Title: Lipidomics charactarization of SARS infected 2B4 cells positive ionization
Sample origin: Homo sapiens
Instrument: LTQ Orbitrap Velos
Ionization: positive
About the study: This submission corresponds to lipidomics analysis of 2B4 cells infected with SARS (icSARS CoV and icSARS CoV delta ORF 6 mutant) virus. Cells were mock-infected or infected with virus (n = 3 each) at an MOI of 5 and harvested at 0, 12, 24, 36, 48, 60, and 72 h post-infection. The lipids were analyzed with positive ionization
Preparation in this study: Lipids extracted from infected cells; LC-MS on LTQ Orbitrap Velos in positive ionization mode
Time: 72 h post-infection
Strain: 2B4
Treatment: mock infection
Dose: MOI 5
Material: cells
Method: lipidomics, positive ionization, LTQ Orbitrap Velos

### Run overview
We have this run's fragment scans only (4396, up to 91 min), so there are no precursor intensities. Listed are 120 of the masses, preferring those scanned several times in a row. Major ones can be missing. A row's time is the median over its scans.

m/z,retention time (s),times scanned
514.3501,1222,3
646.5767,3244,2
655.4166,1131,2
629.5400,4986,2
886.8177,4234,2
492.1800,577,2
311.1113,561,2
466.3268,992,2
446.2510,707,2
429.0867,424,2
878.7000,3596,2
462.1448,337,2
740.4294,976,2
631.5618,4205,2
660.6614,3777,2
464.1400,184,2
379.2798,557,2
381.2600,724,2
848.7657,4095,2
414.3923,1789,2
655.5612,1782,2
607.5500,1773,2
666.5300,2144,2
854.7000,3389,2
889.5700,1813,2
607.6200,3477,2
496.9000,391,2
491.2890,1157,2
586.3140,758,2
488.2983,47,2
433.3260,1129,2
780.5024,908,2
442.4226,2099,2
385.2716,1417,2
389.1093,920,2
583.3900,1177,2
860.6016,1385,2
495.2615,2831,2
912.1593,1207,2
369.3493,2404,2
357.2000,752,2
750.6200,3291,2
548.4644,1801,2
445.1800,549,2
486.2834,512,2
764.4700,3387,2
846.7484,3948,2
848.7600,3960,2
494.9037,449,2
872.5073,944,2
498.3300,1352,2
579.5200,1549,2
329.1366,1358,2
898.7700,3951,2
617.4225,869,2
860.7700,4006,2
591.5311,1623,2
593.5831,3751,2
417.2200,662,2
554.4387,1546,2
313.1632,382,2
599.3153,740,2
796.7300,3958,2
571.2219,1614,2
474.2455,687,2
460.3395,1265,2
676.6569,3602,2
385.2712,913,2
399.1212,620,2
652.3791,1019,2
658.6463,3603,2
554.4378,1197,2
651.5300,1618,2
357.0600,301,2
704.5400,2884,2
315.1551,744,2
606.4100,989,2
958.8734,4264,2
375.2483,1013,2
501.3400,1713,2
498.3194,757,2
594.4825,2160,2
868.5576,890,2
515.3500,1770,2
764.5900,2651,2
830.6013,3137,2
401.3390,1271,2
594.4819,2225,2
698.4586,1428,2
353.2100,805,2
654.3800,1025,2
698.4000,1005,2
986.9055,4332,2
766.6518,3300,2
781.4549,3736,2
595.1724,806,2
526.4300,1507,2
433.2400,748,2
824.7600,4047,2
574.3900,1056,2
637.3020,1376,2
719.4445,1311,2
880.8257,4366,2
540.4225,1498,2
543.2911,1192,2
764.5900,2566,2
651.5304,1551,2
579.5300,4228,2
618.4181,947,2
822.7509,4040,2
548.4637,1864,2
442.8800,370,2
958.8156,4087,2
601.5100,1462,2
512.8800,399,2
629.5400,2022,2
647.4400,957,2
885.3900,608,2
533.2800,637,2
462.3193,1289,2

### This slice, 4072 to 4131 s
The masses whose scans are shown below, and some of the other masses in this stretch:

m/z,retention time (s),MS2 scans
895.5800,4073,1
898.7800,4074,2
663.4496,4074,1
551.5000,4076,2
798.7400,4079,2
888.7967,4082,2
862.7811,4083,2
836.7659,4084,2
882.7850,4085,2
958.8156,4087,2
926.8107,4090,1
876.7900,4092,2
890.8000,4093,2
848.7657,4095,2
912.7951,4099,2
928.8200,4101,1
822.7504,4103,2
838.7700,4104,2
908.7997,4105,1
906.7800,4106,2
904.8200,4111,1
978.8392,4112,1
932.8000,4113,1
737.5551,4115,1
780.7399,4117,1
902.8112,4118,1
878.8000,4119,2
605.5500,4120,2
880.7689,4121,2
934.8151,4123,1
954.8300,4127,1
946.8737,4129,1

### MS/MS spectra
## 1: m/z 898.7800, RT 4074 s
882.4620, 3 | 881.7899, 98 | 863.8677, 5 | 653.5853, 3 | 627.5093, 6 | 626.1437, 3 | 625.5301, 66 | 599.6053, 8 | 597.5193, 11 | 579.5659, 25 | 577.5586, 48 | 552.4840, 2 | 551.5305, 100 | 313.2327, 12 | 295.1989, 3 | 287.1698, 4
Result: The ion is C57H104NO6+. This scan alone may not settle the call.

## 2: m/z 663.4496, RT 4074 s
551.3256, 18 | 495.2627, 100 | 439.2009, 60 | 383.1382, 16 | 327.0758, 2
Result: Likely Tris(2,4-di-tert-butylphenyl)phosphate, CC(C)(C)c1ccc(OP(=O)(Oc2ccc(C(C)(C)C)cc2C(C)(C)C)Oc2ccc(C(C)(C)C)cc2C(C)(C)C)c(C(C)(C)C)c1 or a close isomer (C42H63O4P, [M+H]+). Confidence 0.83. Class: Organic phosphoric acids and derivatives.
Fragment ions: 551.3256 = C34H48O4P+; 495.2627 = C30H40O4P+; 439.2009 = C26H32O4P+; 383.1382 = C22H24O4P+
Chance of each structure for C42H63O4P [M+H]+: 0.43 Tris(2,4-di-tert-butylphenyl)phosphate, CC(C)(C)c1ccc(OP(=O)(Oc2ccc(C(C)(C)C)cc2C(C)(C)C)Oc2ccc(C(C)(C)C)cc2C(C)(C)C)c(C(C)(C)C)c1; 0.03 tris(3,5-ditert-butylphenyl) phosphate, CC(C)(C)c1cc(OP(=O)(Oc2cc(C(C)(C)C)cc(C(C)(C)C)c2)Oc2cc(C(C)(C)C)cc(C(C)(C)C)c2)cc(C(C)(C)C)c1; 0.54 not listed

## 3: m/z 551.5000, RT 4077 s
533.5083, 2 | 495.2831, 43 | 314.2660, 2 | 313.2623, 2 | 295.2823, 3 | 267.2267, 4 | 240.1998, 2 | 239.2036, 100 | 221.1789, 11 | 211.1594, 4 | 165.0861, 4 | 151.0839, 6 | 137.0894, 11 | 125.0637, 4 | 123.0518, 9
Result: The ion is C35H67O4+. This scan alone may not settle the call.

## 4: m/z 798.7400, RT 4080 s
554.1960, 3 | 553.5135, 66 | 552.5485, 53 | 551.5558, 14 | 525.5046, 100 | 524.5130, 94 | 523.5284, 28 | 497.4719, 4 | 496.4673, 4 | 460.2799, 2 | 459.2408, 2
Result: Ion formula probably C49H98NO6+. The selected precursor is its M+2 isotope peak.

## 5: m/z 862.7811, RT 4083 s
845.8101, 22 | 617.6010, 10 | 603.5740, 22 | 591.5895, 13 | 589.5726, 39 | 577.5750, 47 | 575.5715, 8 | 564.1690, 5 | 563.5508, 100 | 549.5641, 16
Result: The ion is C54H104NO6+. This scan alone may not settle the call.

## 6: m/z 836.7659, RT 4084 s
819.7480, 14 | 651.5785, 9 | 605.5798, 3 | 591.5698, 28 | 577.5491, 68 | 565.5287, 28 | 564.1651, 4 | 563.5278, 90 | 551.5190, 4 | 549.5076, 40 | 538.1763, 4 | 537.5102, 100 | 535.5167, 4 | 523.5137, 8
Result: The ion is C52H102NO6+. This scan alone may not settle the call.

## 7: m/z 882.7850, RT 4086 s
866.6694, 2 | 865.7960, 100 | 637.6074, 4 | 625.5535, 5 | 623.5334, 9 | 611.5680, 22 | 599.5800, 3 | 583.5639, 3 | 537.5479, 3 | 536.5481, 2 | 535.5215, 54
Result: Ion formula probably C57H104NO5+. This scan alone may not settle the call.

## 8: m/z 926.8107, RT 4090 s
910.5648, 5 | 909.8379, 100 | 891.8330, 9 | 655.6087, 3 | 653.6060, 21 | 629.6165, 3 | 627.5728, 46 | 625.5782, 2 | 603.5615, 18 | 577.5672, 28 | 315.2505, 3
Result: Ion formula probably C59H108NO6+.

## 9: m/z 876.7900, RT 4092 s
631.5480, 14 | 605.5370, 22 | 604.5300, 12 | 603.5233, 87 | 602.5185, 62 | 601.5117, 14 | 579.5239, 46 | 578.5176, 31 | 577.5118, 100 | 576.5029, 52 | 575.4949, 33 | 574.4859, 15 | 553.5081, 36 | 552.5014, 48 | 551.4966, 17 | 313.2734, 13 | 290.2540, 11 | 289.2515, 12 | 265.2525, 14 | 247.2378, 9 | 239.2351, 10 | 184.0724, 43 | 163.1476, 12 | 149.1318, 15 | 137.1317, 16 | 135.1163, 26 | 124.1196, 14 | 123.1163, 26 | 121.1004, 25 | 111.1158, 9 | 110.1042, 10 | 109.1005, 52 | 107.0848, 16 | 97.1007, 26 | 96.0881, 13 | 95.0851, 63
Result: By mass alone: 163.1476 C12H19+, 149.1318 C11H17+, 137.1317 C10H17+, 135.1163 C10H15+, 123.1163 C9H15+, 121.1004 C9H13+, 111.1158 C8H15+, 109.1005 C8H13+, 107.0848 C8H11+, 97.1007 C7H13+, 95.0851 C7H11+. No formula scored well. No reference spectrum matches.

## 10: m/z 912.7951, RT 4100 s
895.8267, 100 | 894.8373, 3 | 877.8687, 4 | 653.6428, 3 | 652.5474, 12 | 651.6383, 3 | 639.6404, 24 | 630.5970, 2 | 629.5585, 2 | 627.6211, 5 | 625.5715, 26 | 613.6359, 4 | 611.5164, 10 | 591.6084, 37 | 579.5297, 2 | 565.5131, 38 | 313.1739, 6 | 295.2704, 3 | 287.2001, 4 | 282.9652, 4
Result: Ion formula probably C58H106NO6+. Some main peaks are unassigned, so the spectrum may be mixed.

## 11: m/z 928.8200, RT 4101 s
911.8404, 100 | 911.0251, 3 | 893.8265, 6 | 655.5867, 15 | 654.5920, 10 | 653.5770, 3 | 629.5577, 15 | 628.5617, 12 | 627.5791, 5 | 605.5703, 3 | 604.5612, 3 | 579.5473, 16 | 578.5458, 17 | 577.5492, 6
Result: Ion formula probably C59H108NO6+. The selected precursor is its M+2 isotope peak.

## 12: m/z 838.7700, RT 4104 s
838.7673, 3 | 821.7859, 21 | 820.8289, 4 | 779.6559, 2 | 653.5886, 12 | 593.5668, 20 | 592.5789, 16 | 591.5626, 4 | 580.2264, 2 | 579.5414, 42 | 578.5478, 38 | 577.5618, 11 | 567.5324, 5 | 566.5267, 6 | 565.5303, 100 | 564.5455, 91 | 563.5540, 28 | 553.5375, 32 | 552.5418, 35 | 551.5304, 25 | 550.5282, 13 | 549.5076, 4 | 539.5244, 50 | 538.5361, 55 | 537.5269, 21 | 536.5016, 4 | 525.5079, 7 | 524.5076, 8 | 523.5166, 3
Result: Ion formula probably C52H102NO6+. The selected precursor is its M+2 isotope peak.

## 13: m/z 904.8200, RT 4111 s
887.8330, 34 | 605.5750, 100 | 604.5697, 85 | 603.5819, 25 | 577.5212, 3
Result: Ion formula probably C57H108NO6+. The selected precursor is its M+2 isotope peak.

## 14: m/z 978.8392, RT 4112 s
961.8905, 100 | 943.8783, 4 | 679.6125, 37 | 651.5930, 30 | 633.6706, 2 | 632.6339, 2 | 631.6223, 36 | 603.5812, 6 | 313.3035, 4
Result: Ion formula probably C63H112NO6+. This scan alone may not settle the call.

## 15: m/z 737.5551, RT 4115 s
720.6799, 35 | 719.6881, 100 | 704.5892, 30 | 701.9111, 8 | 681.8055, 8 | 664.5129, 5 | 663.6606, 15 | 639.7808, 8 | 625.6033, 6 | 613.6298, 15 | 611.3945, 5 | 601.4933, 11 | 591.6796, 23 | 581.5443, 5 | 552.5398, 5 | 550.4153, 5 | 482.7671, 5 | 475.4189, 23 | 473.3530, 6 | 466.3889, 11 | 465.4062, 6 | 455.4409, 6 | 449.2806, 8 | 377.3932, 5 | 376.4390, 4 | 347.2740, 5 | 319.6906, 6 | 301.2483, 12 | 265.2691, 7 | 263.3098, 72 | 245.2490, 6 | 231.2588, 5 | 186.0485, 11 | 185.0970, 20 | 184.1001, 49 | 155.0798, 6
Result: Ion formula probably C42H78N2O6P+. This scan alone may not settle the call.

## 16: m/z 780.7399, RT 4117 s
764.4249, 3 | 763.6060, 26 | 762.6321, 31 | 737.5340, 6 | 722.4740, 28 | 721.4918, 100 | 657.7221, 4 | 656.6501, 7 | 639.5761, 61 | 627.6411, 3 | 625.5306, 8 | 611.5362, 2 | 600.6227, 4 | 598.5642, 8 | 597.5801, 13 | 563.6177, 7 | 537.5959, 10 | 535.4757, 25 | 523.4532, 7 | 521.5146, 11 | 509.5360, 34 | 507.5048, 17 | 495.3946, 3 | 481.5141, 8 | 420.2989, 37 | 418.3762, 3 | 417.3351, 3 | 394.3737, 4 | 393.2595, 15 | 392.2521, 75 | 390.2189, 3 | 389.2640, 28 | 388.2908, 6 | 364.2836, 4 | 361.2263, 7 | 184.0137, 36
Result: Ion formula probably C49H98NO5+.

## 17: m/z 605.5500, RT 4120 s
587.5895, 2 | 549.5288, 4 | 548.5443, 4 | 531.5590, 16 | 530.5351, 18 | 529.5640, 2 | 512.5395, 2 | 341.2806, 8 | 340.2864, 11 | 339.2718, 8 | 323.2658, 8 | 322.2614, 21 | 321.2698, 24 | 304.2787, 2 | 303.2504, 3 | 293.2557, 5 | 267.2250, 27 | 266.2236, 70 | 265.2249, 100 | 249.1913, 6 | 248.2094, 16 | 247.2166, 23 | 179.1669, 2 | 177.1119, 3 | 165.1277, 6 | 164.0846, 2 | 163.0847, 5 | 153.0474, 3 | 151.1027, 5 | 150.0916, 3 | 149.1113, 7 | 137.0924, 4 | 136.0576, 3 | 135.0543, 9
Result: The ion is C39H73O4+. This scan alone may not settle the call.

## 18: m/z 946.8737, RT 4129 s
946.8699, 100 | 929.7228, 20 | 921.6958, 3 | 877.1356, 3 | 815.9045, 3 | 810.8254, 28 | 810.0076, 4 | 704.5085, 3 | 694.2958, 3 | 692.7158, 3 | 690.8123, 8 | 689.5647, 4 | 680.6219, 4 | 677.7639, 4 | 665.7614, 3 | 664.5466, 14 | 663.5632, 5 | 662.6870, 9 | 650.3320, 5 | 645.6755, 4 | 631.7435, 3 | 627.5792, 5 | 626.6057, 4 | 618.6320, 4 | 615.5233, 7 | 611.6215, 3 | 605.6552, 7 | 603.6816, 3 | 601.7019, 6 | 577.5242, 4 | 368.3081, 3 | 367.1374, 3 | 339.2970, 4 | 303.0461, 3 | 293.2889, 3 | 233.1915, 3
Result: Ion formula probably C60H116NO6+.

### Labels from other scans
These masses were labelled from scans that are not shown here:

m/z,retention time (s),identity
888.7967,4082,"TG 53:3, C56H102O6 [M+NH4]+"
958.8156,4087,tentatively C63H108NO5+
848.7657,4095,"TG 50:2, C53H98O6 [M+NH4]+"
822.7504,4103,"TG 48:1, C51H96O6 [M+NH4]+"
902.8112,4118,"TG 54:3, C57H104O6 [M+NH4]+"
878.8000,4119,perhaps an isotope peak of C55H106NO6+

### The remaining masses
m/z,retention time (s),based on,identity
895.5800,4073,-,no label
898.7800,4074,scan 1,probably C57H104NO6+
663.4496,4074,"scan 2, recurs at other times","likely Tris(2,4-di-tert-butylphenyl)phosphate or an isomer, C42H63O4P [M+H]+, usually a lab contaminant (perhaps background, or a peak's tail)"
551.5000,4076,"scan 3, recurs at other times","probably C35H67O4+ (perhaps background, or a peak's tail)"
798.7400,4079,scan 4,perhaps an isotope peak of C49H98NO6+
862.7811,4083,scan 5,probably C54H104NO6+
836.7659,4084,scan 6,probably C52H102NO6+
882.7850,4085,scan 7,tentatively C57H104NO5+
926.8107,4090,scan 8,tentatively C59H108NO6+
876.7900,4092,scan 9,no label
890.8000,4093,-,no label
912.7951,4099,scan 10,tentatively C58H106NO6+ (the spectrum may be mixed)
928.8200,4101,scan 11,perhaps an isotope peak of C59H108NO6+
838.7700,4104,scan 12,perhaps an isotope peak of C52H102NO6+
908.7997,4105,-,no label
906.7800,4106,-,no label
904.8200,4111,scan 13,perhaps an isotope peak of C57H108NO6+
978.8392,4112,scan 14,tentatively C63H112NO6+
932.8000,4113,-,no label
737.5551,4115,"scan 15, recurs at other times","tentatively C42H78N2O6P+ (perhaps background, or a peak's tail)"
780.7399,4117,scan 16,tentatively C49H98NO5+
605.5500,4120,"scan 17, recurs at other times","probably C39H73O4+ (perhaps background, or a peak's tail)"
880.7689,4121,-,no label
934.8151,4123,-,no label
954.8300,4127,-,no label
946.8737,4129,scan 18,tentatively C60H116NO6+